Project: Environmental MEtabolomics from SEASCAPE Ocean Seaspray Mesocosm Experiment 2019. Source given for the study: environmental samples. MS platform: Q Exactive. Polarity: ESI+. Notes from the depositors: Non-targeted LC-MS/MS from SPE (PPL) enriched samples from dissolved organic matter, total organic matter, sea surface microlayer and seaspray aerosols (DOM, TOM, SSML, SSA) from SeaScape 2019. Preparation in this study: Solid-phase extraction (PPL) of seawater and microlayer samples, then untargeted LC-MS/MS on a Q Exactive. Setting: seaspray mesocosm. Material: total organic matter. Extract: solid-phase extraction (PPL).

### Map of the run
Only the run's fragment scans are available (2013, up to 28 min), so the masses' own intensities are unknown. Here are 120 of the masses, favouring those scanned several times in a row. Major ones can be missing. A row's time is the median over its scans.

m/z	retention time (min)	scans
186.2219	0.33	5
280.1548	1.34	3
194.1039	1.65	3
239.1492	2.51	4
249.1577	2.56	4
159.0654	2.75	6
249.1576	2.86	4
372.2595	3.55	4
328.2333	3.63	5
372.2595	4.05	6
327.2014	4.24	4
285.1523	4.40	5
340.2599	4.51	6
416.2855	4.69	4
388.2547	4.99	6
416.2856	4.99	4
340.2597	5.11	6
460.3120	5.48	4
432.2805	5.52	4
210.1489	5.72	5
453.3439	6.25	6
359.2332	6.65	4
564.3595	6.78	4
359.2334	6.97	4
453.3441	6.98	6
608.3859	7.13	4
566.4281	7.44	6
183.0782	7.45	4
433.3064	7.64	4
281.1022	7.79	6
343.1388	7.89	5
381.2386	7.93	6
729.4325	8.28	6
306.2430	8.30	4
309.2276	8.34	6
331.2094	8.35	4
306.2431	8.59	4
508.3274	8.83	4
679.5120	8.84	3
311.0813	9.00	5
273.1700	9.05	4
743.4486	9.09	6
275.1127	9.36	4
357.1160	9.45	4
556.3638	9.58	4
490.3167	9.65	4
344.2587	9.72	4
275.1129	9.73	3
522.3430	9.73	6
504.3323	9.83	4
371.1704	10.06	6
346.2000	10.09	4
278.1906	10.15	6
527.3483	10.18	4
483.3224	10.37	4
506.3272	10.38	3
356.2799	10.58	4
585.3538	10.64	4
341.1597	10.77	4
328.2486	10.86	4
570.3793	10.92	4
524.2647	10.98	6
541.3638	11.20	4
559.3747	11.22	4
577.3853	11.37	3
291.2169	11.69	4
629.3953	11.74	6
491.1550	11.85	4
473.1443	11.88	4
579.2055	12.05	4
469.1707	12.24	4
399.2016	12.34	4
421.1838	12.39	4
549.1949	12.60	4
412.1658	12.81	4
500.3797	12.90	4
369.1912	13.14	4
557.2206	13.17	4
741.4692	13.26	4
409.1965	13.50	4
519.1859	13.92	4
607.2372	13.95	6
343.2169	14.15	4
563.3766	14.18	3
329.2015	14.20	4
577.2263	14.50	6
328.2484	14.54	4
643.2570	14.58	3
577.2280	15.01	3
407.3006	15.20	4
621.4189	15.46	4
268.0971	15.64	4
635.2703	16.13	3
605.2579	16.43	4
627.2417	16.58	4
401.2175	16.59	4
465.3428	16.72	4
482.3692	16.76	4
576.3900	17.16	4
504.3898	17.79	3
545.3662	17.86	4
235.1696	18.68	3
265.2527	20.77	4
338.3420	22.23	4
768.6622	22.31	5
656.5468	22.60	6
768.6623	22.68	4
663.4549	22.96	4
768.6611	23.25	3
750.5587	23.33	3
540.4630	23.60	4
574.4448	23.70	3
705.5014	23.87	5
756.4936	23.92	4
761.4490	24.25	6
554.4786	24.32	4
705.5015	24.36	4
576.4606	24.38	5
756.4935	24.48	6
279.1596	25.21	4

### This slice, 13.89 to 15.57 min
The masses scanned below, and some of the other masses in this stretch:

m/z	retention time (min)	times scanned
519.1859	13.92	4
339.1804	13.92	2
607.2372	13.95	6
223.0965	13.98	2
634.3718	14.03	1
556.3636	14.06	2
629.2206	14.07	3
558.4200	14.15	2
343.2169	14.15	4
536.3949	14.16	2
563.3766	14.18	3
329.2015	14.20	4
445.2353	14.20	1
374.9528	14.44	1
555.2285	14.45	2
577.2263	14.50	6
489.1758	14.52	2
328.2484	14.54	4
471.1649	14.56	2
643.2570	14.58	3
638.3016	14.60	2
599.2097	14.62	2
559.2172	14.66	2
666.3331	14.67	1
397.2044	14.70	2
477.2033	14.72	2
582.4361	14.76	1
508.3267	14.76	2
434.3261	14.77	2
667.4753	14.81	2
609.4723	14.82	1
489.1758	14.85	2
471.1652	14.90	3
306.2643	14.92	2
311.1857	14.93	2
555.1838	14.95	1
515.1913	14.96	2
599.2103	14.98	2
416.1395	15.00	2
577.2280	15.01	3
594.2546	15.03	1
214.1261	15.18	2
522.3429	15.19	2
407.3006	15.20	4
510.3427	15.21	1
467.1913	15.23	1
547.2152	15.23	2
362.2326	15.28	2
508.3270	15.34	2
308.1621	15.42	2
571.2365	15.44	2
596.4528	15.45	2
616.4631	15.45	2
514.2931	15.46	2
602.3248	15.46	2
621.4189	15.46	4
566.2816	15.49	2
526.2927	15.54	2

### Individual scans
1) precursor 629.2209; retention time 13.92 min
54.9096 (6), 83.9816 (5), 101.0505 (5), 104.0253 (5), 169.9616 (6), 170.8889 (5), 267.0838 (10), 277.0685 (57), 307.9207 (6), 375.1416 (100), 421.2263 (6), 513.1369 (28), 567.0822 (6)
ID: Best ion formula, uncertain: C30H38NaO13+.
Peak assignments: 513.1369: C24H26NaO11+; 375.1416: C18H24NaO7+; 277.0685: C12H14NaO6+; 267.0838: C11H16NaO6+

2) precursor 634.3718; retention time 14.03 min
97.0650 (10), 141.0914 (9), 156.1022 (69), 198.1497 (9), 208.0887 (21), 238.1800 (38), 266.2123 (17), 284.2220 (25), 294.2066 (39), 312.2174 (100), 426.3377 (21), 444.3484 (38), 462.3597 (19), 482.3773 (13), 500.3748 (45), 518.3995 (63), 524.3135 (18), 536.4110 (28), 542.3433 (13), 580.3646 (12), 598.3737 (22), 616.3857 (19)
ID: Fragments with one fitting formula: 156.1022 C8H14NO2+, 141.0914 C8H13O2+, 97.0650 C6H9O+. Ranked ion formulas (unconfirmed): C36H53NNaO7+, score 0.13.

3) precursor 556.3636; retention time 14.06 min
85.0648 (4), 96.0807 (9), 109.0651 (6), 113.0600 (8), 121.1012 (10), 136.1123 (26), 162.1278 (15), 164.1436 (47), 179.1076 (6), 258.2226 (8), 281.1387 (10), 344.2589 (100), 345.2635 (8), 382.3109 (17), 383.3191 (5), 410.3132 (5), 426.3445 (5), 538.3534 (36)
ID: Best ion formula, uncertain: C33H50NO6+.
Peak assignments: 538.3534: C33H48NO5+; 382.3109: C26H40NO+; 344.2589: C22H34NO2+; 281.1387: C15H21O5+; 258.2226: C18H28N+; 179.1076: C11H15O2+; 164.1436: C11H18N+; 162.1278: C11H16N+; 136.1123: C9H14N+; 121.1012: C9H13+; 113.0600: C6H9O2+; 109.0651: C7H9O+; 96.0807: C6H10N+; 85.0648: C5H9O+

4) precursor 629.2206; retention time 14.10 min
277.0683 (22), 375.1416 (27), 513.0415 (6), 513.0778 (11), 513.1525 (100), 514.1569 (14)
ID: C30H38NaO13+; most likely C30H38O13 as [M+Na]+. No structure assigned. This scan alone may not settle the call.
Peak assignments: 375.1416: C18H24NaO7+; 277.0683: C12H14NaO6+

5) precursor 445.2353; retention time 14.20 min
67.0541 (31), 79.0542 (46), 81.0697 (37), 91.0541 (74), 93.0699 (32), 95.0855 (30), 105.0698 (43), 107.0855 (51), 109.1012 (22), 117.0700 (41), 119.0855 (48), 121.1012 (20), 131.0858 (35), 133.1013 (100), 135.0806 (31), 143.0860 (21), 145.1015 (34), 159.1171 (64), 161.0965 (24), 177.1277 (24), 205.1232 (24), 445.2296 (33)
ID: Fragments with one fitting formula: 159.1171 C12H15+, 145.1015 C11H13+, 143.0860 C11H11+, 135.0806 C9H11O+, 133.1013 C10H13+, 131.0858 C10H11+, 121.1012 C9H13+, 119.0855 C9H11+, 117.0700 C9H9+, 109.1012 C8H13+, 107.0855 C8H11+, 105.0698 C8H9+, 95.0855 C7H11+, 93.0699 C7H9+, 91.0541 C7H7+, 81.0697 C6H9+, 79.0542 C6H7+, 67.0541 C5H7+. Ranked ion formulas (unconfirmed): C22H38O7P+, score 0.48; C27H34NaO4+, score 0.10.

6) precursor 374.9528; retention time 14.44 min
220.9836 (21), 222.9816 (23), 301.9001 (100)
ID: Ranked ion formulas (unconfirmed): C16H9BrClN2O2+, score 0.16.

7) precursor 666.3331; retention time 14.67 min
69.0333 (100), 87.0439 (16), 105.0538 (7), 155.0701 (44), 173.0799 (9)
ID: C30H52NO15+; most likely C30H48O15 as [M+NH4]+. No structure assigned. Class: Carboxylic acids and derivatives.
Peak assignments: 155.0701: C8H11O3+; 105.0538: C4H9O3+; 87.0439: C4H7O2+; 69.0333: C4H5O+
Ranked candidates for C30H48O15 [M+NH4]+: 0.17 CCOC(=O)CC(C)OC(=O)CC(C)OC(=O)CC(C)OC(=O)CC(C)OC(=O)CC(C)OC(=O)CC(C)OC(=O)CC(C)O (in silico); 0.83 none of these

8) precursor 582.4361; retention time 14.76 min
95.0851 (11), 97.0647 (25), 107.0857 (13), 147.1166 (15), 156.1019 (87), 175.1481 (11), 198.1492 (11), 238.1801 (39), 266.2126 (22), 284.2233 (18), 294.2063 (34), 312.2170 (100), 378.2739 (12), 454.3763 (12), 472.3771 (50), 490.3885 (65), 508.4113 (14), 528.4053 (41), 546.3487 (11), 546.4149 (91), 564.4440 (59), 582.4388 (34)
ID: Best ion formula, uncertain: C33H60NO7+.
Peak assignments: 582.4388: C33H60NO7+ precursor; 546.4149: C33H56NO5+; 528.4053: C33H54NO4+; 508.4113: C31H56O5+•; 490.3885: C30H52NO4+; 312.2170: C17H30NO4+; 294.2063: C17H28NO3+; 266.2126: C16H28NO2+; 238.1801: C14H24NO2+; 198.1492: C11H20NO2+; 175.1481: C13H19+; 156.1019: C8H14NO2+; 147.1166: C11H15+; 107.0857: C8H11+; 97.0647: C6H9O+; 95.0851: C7H11+

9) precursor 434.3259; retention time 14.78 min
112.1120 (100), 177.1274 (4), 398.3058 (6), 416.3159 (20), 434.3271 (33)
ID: Ion formula C26H44NO4+; adduct and structure open. Class: Steroids and steroid derivatives.
Peak assignments: 434.3271: C26H44NO4+ precursor; 416.3159: C26H42NO3+; 398.3058: C26H40NO2+; 177.1274: C12H17O+; 112.1120: C7H14N+

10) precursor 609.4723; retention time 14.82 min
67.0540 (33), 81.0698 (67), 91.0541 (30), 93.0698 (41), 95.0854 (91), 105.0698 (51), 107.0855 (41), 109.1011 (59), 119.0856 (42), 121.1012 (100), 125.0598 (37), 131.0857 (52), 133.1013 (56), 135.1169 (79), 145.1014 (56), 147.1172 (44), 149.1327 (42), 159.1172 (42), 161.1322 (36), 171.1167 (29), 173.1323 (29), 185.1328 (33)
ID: Best ion formula, uncertain: C36H65O7+.
Peak assignments: 185.1328: C14H17+; 173.1323: C13H17+; 171.1167: C13H15+; 161.1322: C12H17+; 159.1172: C12H15+; 149.1327: C11H17+; 147.1172: C11H15+; 145.1014: C11H13+; 135.1169: C10H15+; 133.1013: C10H13+; 131.0857: C10H11+; 125.0598: C7H9O2+; 121.1012: C9H13+; 119.0856: C9H11+; 109.1011: C8H13+; 107.0855: C8H11+; 105.0698: C8H9+; 95.0854: C7H11+; 93.0698: C7H9+; 91.0541: C7H7+; 81.0698: C6H9+; 67.0540: C5H7+

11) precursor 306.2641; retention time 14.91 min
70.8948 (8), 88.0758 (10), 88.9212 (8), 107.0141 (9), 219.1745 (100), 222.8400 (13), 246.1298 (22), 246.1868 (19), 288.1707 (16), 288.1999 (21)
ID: Best ion formula, uncertain: C16H36NO4+. This scan alone may not settle the call.

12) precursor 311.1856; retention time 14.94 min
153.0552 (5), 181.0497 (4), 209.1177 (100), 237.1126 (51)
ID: C17H27O5+; most likely C17H26O5 as [M+H]+. No structure assigned.
Peak assignments: 237.1126: C13H17O4+; 209.1177: C12H17O3+; 181.0497: C9H9O4+; 153.0552: C8H9O3+

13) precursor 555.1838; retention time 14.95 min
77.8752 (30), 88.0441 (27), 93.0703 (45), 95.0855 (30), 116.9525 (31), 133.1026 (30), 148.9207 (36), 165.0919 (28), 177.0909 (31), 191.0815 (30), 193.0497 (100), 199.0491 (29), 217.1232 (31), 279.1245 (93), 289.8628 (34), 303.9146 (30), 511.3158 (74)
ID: Best ion formula, uncertain: C27H32NaO11+. This scan alone may not settle the call.

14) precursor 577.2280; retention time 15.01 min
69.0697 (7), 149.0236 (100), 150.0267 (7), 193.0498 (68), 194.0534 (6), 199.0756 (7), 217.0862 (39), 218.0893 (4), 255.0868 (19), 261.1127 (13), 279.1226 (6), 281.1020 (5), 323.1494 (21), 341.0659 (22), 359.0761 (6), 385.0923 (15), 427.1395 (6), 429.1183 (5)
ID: C29H37O12+; most likely C29H36O12 as [M+H]+. No structure assigned.
Peak assignments: 429.1183: C22H21O9+; 427.1395: C23H23O8+; 385.0923: C20H17O8+; 359.0761: C18H15O8+; 341.0659: C18H13O7+; 323.1494: C17H23O6+; 281.1020: C14H17O6+; 279.1226: C15H19O5+; 261.1127: C15H17O4+; 255.0868: C12H15O6+; 217.0862: C13H13O3+; 199.0756: C13H11O2+; 193.0498: C10H9O4+; 149.0236: C8H5O3+; 69.0697: C5H9+

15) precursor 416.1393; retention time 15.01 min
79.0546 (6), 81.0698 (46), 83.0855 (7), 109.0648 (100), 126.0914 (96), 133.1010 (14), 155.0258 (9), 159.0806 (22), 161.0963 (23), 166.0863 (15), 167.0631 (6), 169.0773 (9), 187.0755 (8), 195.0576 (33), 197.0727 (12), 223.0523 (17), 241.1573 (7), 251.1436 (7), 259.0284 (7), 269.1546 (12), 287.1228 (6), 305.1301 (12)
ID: Best ion formula, uncertain: C20H28Cl2NO4+.
Peak assignments: 305.1301: C18H22ClO2+; 269.1546: C18H21O2+; 259.0284: C12H13Cl2O2+; 251.1436: C18H19O+; 223.0523: C12H12ClO2+; 197.0727: C11H14ClO+; 195.0576: C11H12ClO+; 187.0755: C12H11O2+; 169.0773: C10H14Cl+; 167.0631: C10H12Cl+; 166.0863: C9H12NO2+; 161.0963: C11H13O+; 159.0806: C11H11O+; 155.0258: C8H8ClO+; 133.1010: C10H13+; 126.0914: C7H12NO+; 109.0648: C7H9O+; 83.0855: C6H11+; 81.0698: C6H9+; 79.0546: C6H7+

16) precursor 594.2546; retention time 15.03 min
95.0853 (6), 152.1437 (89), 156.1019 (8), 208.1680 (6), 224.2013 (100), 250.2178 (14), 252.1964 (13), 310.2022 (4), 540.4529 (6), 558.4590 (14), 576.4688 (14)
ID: Best ion formula, uncertain: C29H40NO12+. This ion alone may not settle the call.
Peak assignments: 310.2022: C17H28NO4+; 252.1964: C15H26NO2+; 224.2013: C14H26NO+; 156.1019: C8H14NO2+; 152.1437: C10H18N+; 95.0853: C7H11+

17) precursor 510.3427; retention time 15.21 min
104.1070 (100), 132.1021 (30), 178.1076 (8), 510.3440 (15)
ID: [M+H]+ of C28H47NO7; a weak lead is LDGCC 18:4, CCC=CCC=CCC=CCC=CCCCCC(=O)OCC(O)COC(OCC[N+](C)(C)C)C(=O)[O-] or something close to it. Class: Fatty Acyls.
Peak assignments: 510.3440: C28H48NO7+ precursor; 178.1076: C7H16NO4+; 132.1021: C6H14NO2+; 104.1070: C5H14NO+

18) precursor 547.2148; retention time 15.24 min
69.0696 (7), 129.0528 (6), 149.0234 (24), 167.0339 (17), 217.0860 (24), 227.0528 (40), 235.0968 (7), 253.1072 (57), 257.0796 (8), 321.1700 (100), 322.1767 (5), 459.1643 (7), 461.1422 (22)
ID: C26H36NaO11+; most likely C26H36O11 as [M+Na]+. No structure assigned.
Peak assignments: 461.1422: C21H26NaO10+; 321.1700: C18H25O5+; 253.1072: C13H17O5+; 235.0968: C13H15O4+; 227.0528: C8H12NaO6+; 217.0860: C13H13O3+; 167.0339: C8H7O4+; 149.0234: C8H5O3+; 129.0528: C4H10NaO3+; 69.0696: C5H9+

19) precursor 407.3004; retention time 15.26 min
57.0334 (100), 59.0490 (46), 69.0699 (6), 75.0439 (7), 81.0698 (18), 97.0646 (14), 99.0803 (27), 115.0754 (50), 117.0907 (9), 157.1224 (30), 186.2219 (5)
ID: Tentatively C=CCOCC(C)OCC(C)OCC(C)OCC(C)OCC(C)OCC(C)O (C21H42O7, [M+H]+). Class: Organooxygen compounds.
Peak assignments: 157.1224: C9H17O2+; 117.0907: C6H13O2+; 115.0754: C6H11O2+; 99.0803: C6H11O+; 97.0646: C6H9O+; 81.0698: C6H9+; 75.0439: C3H7O2+; 69.0699: C5H9+; 59.0490: C3H7O+; 57.0334: C3H5O+
Ranked candidates for C21H42O7 [M+H]+: 0.55 C=CCOCC(C)OCC(C)OCC(C)OCC(C)OCC(C)OCC(C)O; 0.45 none of these

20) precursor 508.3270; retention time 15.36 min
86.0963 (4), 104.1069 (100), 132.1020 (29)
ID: Likely CCC=CCC=CCC=CCC=CCC=CCC(=O)OCC(O)COC(OCC[N+](C)(C)C)C(=O)[O-] or a close isomer (C28H45NO7, [M+H]+).
Peak assignments: 132.1020: C6H14NO2+; 104.1069: C5H14NO+; 86.0963: C5H12N+

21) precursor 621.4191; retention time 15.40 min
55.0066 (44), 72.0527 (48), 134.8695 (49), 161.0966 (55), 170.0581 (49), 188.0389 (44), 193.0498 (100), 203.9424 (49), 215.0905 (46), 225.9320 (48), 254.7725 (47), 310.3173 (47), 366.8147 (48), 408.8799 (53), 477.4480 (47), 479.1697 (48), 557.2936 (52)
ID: Ion formula C30H62NaO11+; adduct and structure open. This ion alone may not settle the call.

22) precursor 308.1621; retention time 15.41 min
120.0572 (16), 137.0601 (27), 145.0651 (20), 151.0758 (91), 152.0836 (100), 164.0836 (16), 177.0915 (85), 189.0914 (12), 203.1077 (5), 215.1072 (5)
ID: Fragments with one fitting formula: 151.0758 C9H11O2+, 137.0601 C8H9O2+. Ranked ion formulas (unconfirmed): C13H27NO5P+, score 0.08.

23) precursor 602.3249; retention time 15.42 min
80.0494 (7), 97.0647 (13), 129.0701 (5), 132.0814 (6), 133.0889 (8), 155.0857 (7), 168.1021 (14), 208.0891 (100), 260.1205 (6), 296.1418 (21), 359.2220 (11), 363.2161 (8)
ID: Fragments with one fitting formula: 168.1021 C9H14NO2+, 155.0857 C12H11+, 132.0814 C9H10N+, 97.0647 C6H9O+, 80.0494 C5H6N+. Ranked ion formulas (unconfirmed): C33H49NO7P+, score 0.36.

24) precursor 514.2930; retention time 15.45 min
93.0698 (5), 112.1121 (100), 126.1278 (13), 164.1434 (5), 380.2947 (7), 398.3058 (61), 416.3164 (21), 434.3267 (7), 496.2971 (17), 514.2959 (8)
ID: Tentatively the lipid LPC 18:5 (C26H44NO7P, [M+H]+). This scan alone may not settle the call.
Peak assignments: 514.2959: C26H45NO7P+ precursor; 434.3267: C26H44NO4+; 416.3164: C26H42NO3+; 164.1434: C11H18N+; 126.1278: C8H16N+; 112.1121: C7H14N+; 93.0698: C7H9+

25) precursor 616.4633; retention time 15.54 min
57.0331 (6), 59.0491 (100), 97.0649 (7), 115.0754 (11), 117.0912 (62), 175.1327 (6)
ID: [M+NH4]+ of C30H62O11, probably PPG (10), CC(O)COC(C)COC(C)COC(C)COC(C)COC(C)COC(C)COC(C)COC(C)COC(C)CO.
Peak assignments: 175.1327: C9H19O3+; 117.0912: C6H13O2+; 115.0754: C6H11O2+; 97.0649: C6H9O+; 59.0491: C3H7O+; 57.0331: C3H5O+
Ranked candidates for C30H62O11 [M+NH4]+: 0.80 PPG (10), CC(O)COC(C)COC(C)COC(C)COC(C)COC(C)COC(C)COC(C)COC(C)COC(C)CO; 0.06 CC(O)COC(C)COC(C)COC(C)COC(C)COCC(C)OCC(C)OCC(C)OCC(C)OCC(C)O; 0.14 none of these

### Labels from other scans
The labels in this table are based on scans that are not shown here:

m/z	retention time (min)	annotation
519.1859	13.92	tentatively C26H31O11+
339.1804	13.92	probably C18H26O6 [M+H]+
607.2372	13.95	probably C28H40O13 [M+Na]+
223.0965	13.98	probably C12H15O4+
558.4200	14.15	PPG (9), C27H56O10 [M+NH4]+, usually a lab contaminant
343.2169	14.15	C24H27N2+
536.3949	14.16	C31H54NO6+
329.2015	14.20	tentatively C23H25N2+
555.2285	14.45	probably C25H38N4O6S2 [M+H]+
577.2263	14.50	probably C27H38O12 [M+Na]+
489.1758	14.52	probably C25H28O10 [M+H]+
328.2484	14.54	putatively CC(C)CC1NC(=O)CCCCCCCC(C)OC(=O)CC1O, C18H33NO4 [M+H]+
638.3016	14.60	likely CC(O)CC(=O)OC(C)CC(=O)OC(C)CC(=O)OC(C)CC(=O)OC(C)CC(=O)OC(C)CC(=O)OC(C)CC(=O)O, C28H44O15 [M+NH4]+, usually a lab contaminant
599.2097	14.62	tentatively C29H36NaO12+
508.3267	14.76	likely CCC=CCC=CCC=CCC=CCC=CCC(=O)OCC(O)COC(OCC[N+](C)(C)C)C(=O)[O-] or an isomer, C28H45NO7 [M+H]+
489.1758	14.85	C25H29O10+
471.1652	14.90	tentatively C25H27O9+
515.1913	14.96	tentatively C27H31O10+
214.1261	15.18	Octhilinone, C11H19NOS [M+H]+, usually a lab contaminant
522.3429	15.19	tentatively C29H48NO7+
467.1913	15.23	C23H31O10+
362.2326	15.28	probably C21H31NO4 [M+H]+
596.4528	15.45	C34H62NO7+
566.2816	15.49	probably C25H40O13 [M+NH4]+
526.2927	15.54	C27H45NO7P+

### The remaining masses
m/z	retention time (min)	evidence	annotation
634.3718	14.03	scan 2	unassigned
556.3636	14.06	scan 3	tentatively C33H50NO6+
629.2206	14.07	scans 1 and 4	probably C30H38O13 [M+Na]+
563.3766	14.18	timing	probably [M+Na]+ of the molecule that gives 558.4200 (PPG (9)), usually a lab contaminant
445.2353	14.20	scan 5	unassigned
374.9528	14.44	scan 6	unassigned
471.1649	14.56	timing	probably [M+H-H2O]+ of the molecule that gives 489.1758 (C25H28O10)
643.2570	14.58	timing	probably [M+Na]+ of the molecule that gives 638.3016 (C28H44O15), usually a lab contaminant
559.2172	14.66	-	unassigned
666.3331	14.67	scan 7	probably C30H48O15 [M+NH4]+
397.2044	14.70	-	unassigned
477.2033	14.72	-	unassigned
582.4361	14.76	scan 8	tentatively C33H60NO7+
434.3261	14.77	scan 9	C26H44NO4+
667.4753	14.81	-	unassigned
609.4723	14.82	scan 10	tentatively C36H65O7+
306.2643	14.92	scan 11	tentatively C16H36NO4+
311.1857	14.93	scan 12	probably C17H26O5 [M+H]+
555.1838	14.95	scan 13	tentatively C27H32NaO11+
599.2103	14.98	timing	probably [M+Na]+ of the molecule that gives 577.2280 (C29H36O12)
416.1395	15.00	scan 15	tentatively C20H28Cl2NO4+
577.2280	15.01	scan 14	probably C29H36O12 [M+H]+
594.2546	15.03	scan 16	tentatively C29H40NO12+
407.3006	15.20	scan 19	tentatively C=CCOCC(C)OCC(C)OCC(C)OCC(C)OCC(C)OCC(C)O, C21H42O7 [M+H]+, usually a lab contaminant
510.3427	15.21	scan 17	tentatively LDGCC 18:4 or an isomer, C28H47NO7 [M+H]+
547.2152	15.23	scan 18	probably C26H36O11 [M+Na]+
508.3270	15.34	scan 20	likely CCC=CCC=CCC=CCC=CCC=CCC(=O)OCC(O)COC(OCC[N+](C)(C)C)C(=O)[O-] or an isomer, C28H45NO7 [M+H]+
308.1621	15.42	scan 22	unassigned
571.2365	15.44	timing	probably [M+Na]+ of the molecule that gives 566.2816 (C25H40O13)
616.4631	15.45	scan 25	likely PPG (10), C30H62O11 [M+NH4]+, usually a lab contaminant
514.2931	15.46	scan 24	tentatively LPC 18:5, C26H44NO7P [M+H]+
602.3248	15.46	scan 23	unassigned
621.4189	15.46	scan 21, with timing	probably [M+Na]+ of the molecule that gives 616.4631 (likely PPG (10)), usually a lab contaminant

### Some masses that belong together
- At 14.15 min, 2 masses probably come from one molecule, PPG (9) (C27H56O10), usually a lab contaminant: 558.4200 [M+NH4]+ and 563.3766 [M+Na]+.
- At 14.52 min, 2 masses probably come from one molecule, C25H28O10: 489.1758 [M+H]+ and 471.1649 [M+H-H2O]+.
- At 14.60 min, 2 masses probably come from one molecule, likely CC(O)CC(=O)OC(C)CC(=O)OC(C)CC(=O)OC(C)CC(=O)OC(C)CC(=O)OC(C)CC(=O)OC(C)CC(=O)O (C28H44O15), usually a lab contaminant: 638.3016 [M+NH4]+ and 643.2570 [M+Na]+.
- At 15.01 min, 2 masses probably come from one molecule, C29H36O12: 577.2280 [M+H]+ and 599.2103 [M+Na]+.
- At 15.45 min, 2 masses probably come from one molecule, likely PPG (10) (C30H62O11), usually a lab contaminant: 616.4631 [M+NH4]+ and 621.4189 [M+Na]+.
- At 15.49 min, 2 masses probably come from one molecule, C25H40O13: 566.2816 [M+NH4]+ and 571.2365 [M+Na]+.